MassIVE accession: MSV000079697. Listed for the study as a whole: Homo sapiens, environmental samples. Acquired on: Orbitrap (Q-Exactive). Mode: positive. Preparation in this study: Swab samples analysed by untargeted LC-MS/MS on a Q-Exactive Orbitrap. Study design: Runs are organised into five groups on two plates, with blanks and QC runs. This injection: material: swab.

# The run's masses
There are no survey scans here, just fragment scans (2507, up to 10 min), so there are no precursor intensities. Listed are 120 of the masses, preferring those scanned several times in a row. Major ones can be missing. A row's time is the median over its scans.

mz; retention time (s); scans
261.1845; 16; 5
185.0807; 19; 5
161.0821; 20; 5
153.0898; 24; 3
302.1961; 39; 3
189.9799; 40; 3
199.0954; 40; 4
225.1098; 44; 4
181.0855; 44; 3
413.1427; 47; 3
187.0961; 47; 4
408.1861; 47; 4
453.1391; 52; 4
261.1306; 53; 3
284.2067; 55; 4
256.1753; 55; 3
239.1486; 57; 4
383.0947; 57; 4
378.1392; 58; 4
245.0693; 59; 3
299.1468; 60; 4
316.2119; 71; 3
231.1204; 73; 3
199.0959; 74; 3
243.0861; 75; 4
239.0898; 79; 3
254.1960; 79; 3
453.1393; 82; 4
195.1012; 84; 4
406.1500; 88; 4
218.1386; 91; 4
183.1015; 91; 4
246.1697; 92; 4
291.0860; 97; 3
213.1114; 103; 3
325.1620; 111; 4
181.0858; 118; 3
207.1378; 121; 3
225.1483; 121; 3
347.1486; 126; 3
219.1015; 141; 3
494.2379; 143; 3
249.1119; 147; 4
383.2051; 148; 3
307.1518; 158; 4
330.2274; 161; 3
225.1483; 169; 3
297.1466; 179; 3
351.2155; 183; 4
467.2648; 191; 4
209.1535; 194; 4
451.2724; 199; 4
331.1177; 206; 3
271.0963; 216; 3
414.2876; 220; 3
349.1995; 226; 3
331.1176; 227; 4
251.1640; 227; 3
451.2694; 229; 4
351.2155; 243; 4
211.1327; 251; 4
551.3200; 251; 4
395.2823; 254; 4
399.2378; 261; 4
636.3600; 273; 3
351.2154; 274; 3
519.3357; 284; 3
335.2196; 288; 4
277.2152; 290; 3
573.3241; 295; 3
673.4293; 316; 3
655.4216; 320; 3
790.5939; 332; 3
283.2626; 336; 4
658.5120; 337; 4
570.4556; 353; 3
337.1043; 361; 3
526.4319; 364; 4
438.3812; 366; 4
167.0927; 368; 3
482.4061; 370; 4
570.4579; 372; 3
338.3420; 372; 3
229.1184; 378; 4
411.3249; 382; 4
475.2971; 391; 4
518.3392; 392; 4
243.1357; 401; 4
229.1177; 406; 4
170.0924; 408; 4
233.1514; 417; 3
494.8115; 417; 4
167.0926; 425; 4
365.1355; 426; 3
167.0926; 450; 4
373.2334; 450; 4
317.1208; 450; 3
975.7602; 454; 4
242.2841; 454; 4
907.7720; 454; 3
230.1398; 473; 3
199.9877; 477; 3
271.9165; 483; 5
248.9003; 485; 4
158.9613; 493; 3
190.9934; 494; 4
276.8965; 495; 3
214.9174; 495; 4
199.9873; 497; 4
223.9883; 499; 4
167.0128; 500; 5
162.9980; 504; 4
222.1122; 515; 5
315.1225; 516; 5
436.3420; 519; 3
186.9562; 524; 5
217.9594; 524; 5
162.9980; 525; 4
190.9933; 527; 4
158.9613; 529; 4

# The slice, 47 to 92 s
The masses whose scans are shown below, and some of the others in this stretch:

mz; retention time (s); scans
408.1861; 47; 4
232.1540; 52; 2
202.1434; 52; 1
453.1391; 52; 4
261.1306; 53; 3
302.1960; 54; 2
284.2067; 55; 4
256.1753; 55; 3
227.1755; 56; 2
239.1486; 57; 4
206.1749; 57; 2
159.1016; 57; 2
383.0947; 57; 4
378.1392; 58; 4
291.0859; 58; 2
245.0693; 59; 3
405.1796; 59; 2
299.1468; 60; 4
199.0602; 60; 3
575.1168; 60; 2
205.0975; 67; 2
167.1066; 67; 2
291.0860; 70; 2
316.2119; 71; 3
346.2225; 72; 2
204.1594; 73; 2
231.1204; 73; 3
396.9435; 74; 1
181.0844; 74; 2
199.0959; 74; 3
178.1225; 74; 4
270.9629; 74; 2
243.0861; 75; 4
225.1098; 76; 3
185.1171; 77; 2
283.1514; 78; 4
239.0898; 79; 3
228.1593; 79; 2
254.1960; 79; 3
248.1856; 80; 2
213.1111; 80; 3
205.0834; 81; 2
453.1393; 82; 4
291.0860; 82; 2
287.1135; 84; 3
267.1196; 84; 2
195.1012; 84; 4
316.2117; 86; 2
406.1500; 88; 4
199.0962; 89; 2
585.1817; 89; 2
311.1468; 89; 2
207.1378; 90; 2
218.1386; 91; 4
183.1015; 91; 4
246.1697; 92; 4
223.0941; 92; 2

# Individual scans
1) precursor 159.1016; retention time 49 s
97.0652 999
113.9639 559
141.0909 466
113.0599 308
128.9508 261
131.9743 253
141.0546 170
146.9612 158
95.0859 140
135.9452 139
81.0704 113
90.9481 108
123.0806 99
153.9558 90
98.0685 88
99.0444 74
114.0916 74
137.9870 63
Ion C8H15O3+, likely [M+H]+ of C8H14O3; structure open. Estimated probability 0.95.
Annotated peaks:
81.0704 C6H9+ (loss of C2H6O3)
95.0859 C7H11+ (loss of CH2O2 + H2O)
97.0652 C6H9O+ (loss of C2H6O2)
99.0444 C5H7O2+ (loss of C3H8O)
113.0599 C6H9O2+ (loss of C2H6O)
141.0909 C8H13O2+ (loss of H2O)

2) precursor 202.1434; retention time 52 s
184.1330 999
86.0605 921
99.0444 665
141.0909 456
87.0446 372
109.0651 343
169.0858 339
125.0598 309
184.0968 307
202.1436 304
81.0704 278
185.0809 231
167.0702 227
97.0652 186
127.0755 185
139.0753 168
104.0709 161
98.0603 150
Ion C10H20NO3+, likely [M+H]+ of C10H19NO3; structure open. Estimated probability 0.97.
Annotated peaks:
81.0704 C6H9+ (loss of C4H11NO3)
86.0605 C4H8NO+ (loss of C6H12O2)
87.0446 C4H7O2+ (loss of C6H13NO)
97.0652 C6H9O+ (loss of C4H11NO2)
98.0603 C5H8NO+ (loss of C5H12O2)
99.0444 C5H7O2+ (loss of C5H13NO)
104.0709 C4H10NO2+ (loss of C6H10O)
109.0651 C7H9O+
125.0598 C7H9O2+
127.0755 C7H11O2+ (loss of C3H9NO)
139.0753 C8H11O2+
141.0909 C8H13O2+ (loss of C2H7NO)
184.1330 C10H18NO2+ (loss of H2O)
202.1436 precursor

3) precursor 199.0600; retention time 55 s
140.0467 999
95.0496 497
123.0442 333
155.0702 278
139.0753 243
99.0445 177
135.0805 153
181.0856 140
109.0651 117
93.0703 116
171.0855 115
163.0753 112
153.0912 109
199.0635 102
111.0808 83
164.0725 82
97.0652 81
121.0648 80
The ion is C9H11O5+. Estimated probability 1.00. Likely class: Benzene and substituted derivatives.
Annotated peaks:
93.0703 C7H9+ (loss of C2H2O5)
95.0496 C6H7O+ (loss of C3H4O4)
97.0652 C6H9O+ (loss of C3H2O4)
99.0445 C5H7O2+ (loss of C4H4O3)
109.0651 C7H9O+ (loss of C2H2O4)
111.0808 C7H11O+ (loss of C2O4)
121.0648 C8H9O+ (loss of CH2O4)
123.0442 C7H7O2+ (loss of C2H4O3)
140.0467 C7H8O3+•
155.0702 C8H11O3+ (loss of CO2)

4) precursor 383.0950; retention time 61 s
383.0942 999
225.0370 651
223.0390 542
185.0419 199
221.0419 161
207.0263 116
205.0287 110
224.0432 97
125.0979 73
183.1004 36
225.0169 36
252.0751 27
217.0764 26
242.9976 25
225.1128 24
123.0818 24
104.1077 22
Ion C15H20NaO10+, likely [M+Na]+ of C15H20O10; structure open. Estimated probability 0.93.
Annotated peaks:
185.0419 C6H10NaO5+ (loss of C9H10O5)
207.0263 C8H8NaO5+ (loss of C7H12O5)
221.0419 C9H10NaO5+ (loss of C6H10O5)
225.0370 C8H10NaO6+ (loss of C7H10O4)
383.0942 precursor

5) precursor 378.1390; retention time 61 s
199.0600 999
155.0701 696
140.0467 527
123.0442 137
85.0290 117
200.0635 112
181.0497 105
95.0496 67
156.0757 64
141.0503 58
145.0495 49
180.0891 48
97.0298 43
Comes out with scan 4, and the two masses fit one molecule, C15H20O10, as [M+Na]+ there and [M+NH4]+ here. [M+NH4]+ of C15H20O10: Glucosyringic acid, COc1cc(C(=O)O)cc(OC)c1OC1OC(CO)C(O)C(O)C1O, or an isomer much like it. Estimated probability 0.94. Likely class: Tannins.
Candidates for C15H20O10 [M+NH4]+, with the chance of each:
Glucosyringic acid, COc1cc(C(=O)O)cc(OC)c1OC1OC(CO)C(O)C(O)C1O 40%
Benzoic acid + 1O, 2MeO, O-Hex, COc1cc(C(=O)OC2OC(CO)C(O)C(O)C2O)cc(OC)c1O 12%
other 48%
Annotated peaks:
85.0290 C4H5O2+
95.0496 C6H7O+
123.0442 C7H7O2+
140.0467 C7H8O3+•
145.0495 C6H9O4+
155.0701 C8H11O3+
181.0497 C9H9O4+ (loss of C6H15NO6)
199.0600 C9H11O5+ (loss of C6H13NO5)

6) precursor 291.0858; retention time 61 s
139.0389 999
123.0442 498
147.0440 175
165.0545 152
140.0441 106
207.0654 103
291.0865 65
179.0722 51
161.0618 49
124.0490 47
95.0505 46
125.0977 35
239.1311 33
Level 2: epicatechin | C15H14O6 | [M+H]+ | Oc1cc(O)c2c(c1)OC(c1ccc(O)c(O)c1)C(O)C2 The isomer 3`,4,4`,5,7-Pentahydroxyflavan (Oc1cc(O)c2c(c1)OC(c1ccc(O)c(O)c1)CC2O) fits about as well. Compound class: Phenylpropanoids and polyketides > Flavonoids.
Annotated peaks:
123.0442 C7H7O2+ (loss of C8H8O4)
139.0389 C7H7O3+ (loss of C8H8O3)
147.0440 C9H7O2+ (loss of C6H8O4)
165.0545 C9H9O3+ (loss of C6H6O3)
207.0654 C11H11O4+ (loss of C4H4O2)
291.0865 precursor

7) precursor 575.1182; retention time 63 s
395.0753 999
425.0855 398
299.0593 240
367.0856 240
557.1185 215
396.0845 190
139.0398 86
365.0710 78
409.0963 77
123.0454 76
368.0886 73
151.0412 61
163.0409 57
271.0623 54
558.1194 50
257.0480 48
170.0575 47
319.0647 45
Ion C30H23O12+, likely [M+H]+ of C30H22O12; structure open. Estimated probability 0.92.
Candidates for C30H22O12 [M+H]+, with the chance of each:
O=C1Oc2cc(O)c3c(c2C12c1c(O)cc(O)cc1OC2c1ccc(O)c(O)c1)OC(c1ccc(O)c(O)c1)C(O)C3 10%
other 90%
Annotated peaks:
139.0398 C7H7O3+
395.0753 C21H15O8+ (loss of C9H8O4)
396.0845 C21H16O8+•
425.0855 C22H17O9+ (loss of C8H6O3)

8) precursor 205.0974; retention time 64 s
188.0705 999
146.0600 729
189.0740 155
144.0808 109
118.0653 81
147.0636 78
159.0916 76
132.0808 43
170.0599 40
C11H12N2O2, seen as [M+H]+. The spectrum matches Tryptophan, NC(Cc1c[nH]c2ccccc12)C(=O)O (MSI level 2). Ambiguous: O=C(O)CNCc1c[nH]c2ccccc12 fits too. Compound class: Indoles and derivatives.
Annotated peaks:
118.0653 C8H8N+ (loss of C3H5NO2)
132.0808 C9H10N+ (loss of C2H3NO2)
144.0808 C10H10N+ (loss of CH3NO2)
146.0600 C9H8NO+ (loss of C2H5NO)
159.0916 C10H11N2+ (loss of CH2O2)
170.0599 C11H8NO+ (loss of H2O + NH3)
188.0705 C11H10NO2+ (loss of NH3)

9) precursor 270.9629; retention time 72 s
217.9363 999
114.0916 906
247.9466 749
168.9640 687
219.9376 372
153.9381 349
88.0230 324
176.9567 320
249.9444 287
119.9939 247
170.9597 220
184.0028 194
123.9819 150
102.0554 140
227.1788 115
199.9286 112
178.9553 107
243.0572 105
No confident formula. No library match.

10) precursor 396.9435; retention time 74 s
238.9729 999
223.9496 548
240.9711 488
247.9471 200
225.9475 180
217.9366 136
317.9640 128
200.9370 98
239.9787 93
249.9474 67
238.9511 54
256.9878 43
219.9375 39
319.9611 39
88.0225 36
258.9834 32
Reads as inorganic or metal-containing ion. Estimated probability 0.65.

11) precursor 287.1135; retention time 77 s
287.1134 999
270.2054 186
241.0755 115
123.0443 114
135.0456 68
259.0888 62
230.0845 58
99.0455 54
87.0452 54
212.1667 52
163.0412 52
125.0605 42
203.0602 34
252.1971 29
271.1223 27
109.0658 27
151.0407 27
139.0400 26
Best ion formula, uncertain: C13H19O7+. A better scan would help confirm this.

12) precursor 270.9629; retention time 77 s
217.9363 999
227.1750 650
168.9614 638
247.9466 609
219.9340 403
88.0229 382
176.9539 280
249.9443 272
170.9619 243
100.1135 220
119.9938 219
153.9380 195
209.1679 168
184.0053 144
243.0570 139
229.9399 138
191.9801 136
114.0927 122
No confident formula. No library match.

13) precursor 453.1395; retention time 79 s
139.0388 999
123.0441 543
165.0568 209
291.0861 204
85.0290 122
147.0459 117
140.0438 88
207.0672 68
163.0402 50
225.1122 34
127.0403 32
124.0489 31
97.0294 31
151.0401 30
[M+H]+ of C21H24O11; a weak lead is Catechin 7-O-glucopyranoside, OCC1OC(Oc2cc(O)c3c(c2)OC(c2ccc(O)c(O)c2)C(O)C3)C(O)C(O)C1O or something close to it. Estimated probability 0.50. Likely class: Flavonoids.
Annotated peaks:
85.0290 C4H5O2+
123.0441 C7H7O2+
139.0388 C7H7O3+
291.0861 C15H15O6+ (loss of C6H10O5)

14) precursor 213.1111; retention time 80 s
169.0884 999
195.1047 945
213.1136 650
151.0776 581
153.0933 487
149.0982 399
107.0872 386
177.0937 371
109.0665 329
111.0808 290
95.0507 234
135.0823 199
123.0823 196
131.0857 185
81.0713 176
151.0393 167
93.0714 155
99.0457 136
The ion is C11H17O4+. A better scan would help confirm this. Some main peaks are unassigned, so the spectrum may be mixed.

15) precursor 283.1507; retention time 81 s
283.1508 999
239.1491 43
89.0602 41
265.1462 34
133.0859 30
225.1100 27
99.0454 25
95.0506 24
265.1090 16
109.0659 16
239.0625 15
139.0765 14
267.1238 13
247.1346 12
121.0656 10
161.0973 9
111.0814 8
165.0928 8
Best ion formula, uncertain: C13H24NaO5+. A better scan would help confirm this.

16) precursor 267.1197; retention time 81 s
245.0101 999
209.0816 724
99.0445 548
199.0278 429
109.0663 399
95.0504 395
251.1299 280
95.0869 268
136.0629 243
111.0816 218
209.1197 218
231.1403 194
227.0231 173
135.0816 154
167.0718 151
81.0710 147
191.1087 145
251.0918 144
Low-mass fragments fit 99.0445 C5H7O2+. No confident formula. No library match.

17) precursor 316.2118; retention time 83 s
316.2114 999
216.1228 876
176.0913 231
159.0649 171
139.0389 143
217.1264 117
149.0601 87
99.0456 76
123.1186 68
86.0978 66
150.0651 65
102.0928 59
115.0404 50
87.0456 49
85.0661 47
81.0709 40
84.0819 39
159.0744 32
Ion C16H30NO5+, likely [M+H]+ of C16H29NO5; structure open. A better scan would help confirm this. Estimated probability 0.81.
Candidates for C16H29NO5 [M+H]+, with the chance of each:
COC(=O)CCC(=O)OCCN1C(C)(C)CC(O)CC1(C)C 31%
C=C(CC(=O)OC)OOCCN1C(C)(C)CC(O)CC1(C)C 14%
COC(=O)CCC(=O)OCCN1C(C)(C)CCC(O)C1(C)C 3%
other 52%
Annotated peaks:
81.0709 C6H9+
139.0389 C7H7O3+
149.0601 C9H9O2+
159.0649 C7H11O4+ (loss of C9H19NO)
176.0913 C7H14NO4+ (loss of C9H16O)
216.1228 C10H18NO4+ (loss of C6H12O)
316.2114 precursor

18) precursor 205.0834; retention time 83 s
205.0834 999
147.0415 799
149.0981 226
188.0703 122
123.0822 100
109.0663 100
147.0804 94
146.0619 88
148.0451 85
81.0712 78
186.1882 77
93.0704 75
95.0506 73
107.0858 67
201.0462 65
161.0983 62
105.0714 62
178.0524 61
Best ion formula, uncertain: C10H14NaO3+. A better scan would help confirm this. Estimated probability 0.88.
Annotated peaks:
93.0704 C7H9+ (loss of C3H5NaO3)
107.0858 C8H11+ (loss of C2H3NaO3)
147.0415 C7H8NaO2+ (loss of C3H6O)
147.0804 C10H11O+
205.0834 precursor

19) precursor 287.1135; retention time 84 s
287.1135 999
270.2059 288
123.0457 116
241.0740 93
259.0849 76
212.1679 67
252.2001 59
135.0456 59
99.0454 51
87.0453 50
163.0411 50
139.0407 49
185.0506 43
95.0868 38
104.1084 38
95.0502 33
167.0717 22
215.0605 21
Best ion formula, uncertain: C13H19O7+. A better scan would help confirm this.

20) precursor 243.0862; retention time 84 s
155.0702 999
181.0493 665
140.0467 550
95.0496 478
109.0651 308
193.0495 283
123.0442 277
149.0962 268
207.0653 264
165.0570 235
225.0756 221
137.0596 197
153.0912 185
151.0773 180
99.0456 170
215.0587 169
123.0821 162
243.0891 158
Tentatively 2,3-dihydroxy-1-(4-hydroxy-3,5-dimethoxyphenyl)propan-1-one, COc1cc(C(=O)C(O)CO)cc(OC)c1O (C11H14O6, [M+H]+). Estimated probability 0.59.
Candidates for C11H14O6 [M+H]+, with the chance of each:
2,3-dihydroxy-1-(4-hydroxy-3,5-dimethoxyphenyl)propan-1-one, COc1cc(C(=O)C(O)CO)cc(OC)c1O 59%
methyl 2-hydroxy-2-(4-hydroxy-3,5-dimethoxyphenyl)acetate, COC(=O)C(O)c1cc(OC)c(O)c(OC)c1 3%
other 38%
Annotated peaks:
95.0496 C6H7O+ (loss of C5H8O5)
109.0651 C7H9O+ (loss of C4H6O5)
123.0442 C7H7O2+ (loss of C4H8O4)
137.0596 C8H9O2+ (loss of C3H6O4)
140.0467 C7H8O3+•
155.0702 C8H11O3+ (loss of C3H4O3)
181.0493 C9H9O4+ (loss of C2H6O2)
193.0495 C10H9O4+
207.0653 C11H11O4+ (loss of 2 H2O)
225.0756 C11H13O5+ (loss of H2O)
243.0891 precursor

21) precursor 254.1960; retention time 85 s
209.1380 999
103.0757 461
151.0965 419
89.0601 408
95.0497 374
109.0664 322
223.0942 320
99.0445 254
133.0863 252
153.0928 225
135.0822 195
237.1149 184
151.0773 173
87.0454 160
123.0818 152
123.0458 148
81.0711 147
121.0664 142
Best ion formula, uncertain: C11H28NO5+.

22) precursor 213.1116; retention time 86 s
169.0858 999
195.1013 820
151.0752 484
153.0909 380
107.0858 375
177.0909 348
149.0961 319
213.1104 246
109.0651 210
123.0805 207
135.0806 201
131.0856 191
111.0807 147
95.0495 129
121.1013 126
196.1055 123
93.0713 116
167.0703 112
The ion is C11H17O4+. A better scan would help confirm this. Estimated probability 0.97.
Annotated peaks:
95.0495 C6H7O+ (loss of C5H10O3)
107.0858 C8H11+ (loss of C3H6O4)
109.0651 C7H9O+ (loss of C4H8O3)
111.0807 C7H11O+ (loss of C4H6O3)
131.0856 C10H11+
151.0752 C9H11O2+ (loss of C2H6O2)
167.0703 C9H11O3+ (loss of C2H6O)
169.0858 C9H13O3+ (loss of C2H4O)
177.0909 C11H13O2+ (loss of 2 H2O)
195.1013 C11H15O3+ (loss of H2O)
213.1104 precursor

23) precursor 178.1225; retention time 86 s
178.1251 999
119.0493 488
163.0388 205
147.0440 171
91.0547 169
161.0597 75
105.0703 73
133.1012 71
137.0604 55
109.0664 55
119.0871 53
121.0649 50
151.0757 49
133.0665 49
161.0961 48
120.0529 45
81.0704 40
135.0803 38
Precursor loses C3H9N to 119.0493. Low-mass fragments fit 121.0649 C8H9O+, 105.0703 C8H9+, 91.0547 C7H7+, 81.0704 C6H9+. Commonly read as 91.0547 (benzyl or tropylium), though other structures fit. No confident formula. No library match.

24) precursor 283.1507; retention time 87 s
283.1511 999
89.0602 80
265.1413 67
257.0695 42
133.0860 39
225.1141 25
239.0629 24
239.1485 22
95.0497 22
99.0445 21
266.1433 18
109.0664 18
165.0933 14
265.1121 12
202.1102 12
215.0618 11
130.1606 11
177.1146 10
Best ion formula, uncertain: C13H24NaO5+. A better scan would help confirm this.

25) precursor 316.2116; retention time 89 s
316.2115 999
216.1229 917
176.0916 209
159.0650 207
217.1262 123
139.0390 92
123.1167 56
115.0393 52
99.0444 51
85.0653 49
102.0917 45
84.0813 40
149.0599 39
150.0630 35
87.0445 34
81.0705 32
Tentatively COC(=O)CCC(=O)OCCN1C(C)(C)CC(O)CC1(C)C (C16H29NO5, [M+H]+). Estimated probability 0.64.
Candidates for C16H29NO5 [M+H]+, with the chance of each:
COC(=O)CCC(=O)OCCN1C(C)(C)CC(O)CC1(C)C 64%
C=C(CC(=O)OC)OOCCN1C(C)(C)CC(O)CC1(C)C 6%
COC(=O)CCC(=O)OCCN1C(C)(C)CCC(O)C1(C)C 3%
other 27%
Annotated peaks:
84.0813 C5H10N+
85.0653 C5H9O+
99.0444 C5H7O2+
102.0917 C5H12NO+
115.0393 C5H7O3+
123.1167 C9H15+ (loss of C7H15NO5)
139.0390 C7H7O3+
149.0599 C9H9O2+
159.0650 C7H11O4+ (loss of C9H19NO)
176.0916 C7H14NO4+ (loss of C9H16O)
216.1229 C10H18NO4+ (loss of C6H12O)
316.2115 precursor

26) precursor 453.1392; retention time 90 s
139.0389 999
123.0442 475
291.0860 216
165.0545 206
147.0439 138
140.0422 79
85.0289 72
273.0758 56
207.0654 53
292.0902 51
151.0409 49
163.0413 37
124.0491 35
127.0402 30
[M+H]+ of C21H24O11; a weak lead is Catechin 7-O-glucopyranoside, OCC1OC(Oc2cc(O)c3c(c2)OC(c2ccc(O)c(O)c2)C(O)C3)C(O)C(O)C1O or something close to it. Estimated probability 0.50. Likely class: Flavonoids.
Annotated peaks:
85.0289 C4H5O2+
123.0442 C7H7O2+
139.0389 C7H7O3+
147.0439 C9H7O2+
165.0545 C9H9O3+
207.0654 C11H11O4+
273.0758 C15H13O5+ (loss of C6H12O6)
291.0860 C15H15O6+ (loss of C6H10O5)

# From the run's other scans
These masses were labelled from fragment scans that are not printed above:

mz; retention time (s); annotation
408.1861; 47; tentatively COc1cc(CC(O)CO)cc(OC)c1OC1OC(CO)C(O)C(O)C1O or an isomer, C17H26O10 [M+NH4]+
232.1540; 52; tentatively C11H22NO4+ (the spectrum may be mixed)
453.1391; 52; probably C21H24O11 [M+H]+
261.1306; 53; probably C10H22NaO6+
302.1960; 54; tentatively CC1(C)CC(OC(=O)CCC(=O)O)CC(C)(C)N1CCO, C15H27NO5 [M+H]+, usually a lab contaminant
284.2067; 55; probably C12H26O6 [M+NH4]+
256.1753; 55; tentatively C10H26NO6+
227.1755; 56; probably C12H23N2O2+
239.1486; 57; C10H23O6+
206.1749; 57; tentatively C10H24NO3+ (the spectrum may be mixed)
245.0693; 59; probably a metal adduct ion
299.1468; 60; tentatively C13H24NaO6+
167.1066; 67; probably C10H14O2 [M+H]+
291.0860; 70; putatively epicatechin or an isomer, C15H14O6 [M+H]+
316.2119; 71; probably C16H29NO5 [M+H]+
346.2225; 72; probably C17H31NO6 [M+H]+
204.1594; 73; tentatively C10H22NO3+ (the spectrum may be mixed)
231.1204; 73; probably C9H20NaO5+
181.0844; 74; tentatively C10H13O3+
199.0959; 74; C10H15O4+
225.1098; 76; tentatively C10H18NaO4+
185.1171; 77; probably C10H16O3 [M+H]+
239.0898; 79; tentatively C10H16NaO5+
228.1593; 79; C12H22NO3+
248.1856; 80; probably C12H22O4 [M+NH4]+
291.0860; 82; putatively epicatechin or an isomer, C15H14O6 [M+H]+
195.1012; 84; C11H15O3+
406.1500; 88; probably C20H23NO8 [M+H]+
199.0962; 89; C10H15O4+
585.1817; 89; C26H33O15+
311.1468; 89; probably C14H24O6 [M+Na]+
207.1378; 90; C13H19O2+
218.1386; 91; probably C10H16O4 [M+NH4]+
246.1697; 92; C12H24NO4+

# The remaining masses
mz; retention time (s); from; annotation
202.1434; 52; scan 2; probably C10H19NO3 [M+H]+
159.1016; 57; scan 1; probably C8H14O3 [M+H]+
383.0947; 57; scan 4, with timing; probably [M+Na]+ of the molecule that gives 378.1392 (Glucosyringic acid or an isomer)
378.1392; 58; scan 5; Glucosyringic acid or an isomer, C15H20O10 [M+NH4]+
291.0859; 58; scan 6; putatively epicatechin or an isomer, C15H14O6 [M+H]+
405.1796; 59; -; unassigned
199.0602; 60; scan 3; C9H11O5+
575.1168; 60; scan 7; probably C30H22O12 [M+H]+
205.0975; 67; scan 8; putatively Tryptophan or an isomer, C11H12N2O2 [M+H]+
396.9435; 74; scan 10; probably an inorganic or metal-containing ion
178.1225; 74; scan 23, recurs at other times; unassigned (perhaps background, or a peak's tail)
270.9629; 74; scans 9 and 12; unassigned
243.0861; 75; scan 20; tentatively 2,3-dihydroxy-1-(4-hydroxy-3,5-dimethoxyphenyl)propan-1-one, C11H14O6 [M+H]+
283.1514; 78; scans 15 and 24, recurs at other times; tentatively C13H24NaO5+ (perhaps background, or a peak's tail)
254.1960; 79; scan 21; tentatively C11H28NO5+
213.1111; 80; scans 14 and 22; probably C11H17O4+ (the spectrum may be mixed)
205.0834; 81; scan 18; tentatively C10H14NaO3+
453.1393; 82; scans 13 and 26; tentatively Catechin 7-O-glucopyranoside or an isomer, C21H24O11 [M+H]+
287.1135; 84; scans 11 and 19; tentatively C13H19O7+
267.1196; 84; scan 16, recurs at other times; unassigned (perhaps background, or a peak's tail)
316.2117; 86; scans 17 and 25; tentatively COC(=O)CCC(=O)OCCN1C(C)(C)CC(O)CC1(C)C, C16H29NO5 [M+H]+, usually a lab contaminant
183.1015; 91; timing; probably [M+H-H2O]+ of the molecule that gives 218.1386 (C10H16O4)
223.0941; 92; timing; probably [M+Na]+ of the molecule that gives 218.1386 (C10H16O4)

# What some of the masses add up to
- At 58 s, 2 masses probably come from one molecule, Glucosyringic acid or an isomer (C15H20O10): 378.1392 [M+NH4]+ and 383.0947 [M+Na]+.
- At 91 s, 3 masses probably come from one molecule, C10H16O4: 218.1386 [M+NH4]+, 223.0941 [M+Na]+ and 183.1015 [M+H-H2O]+.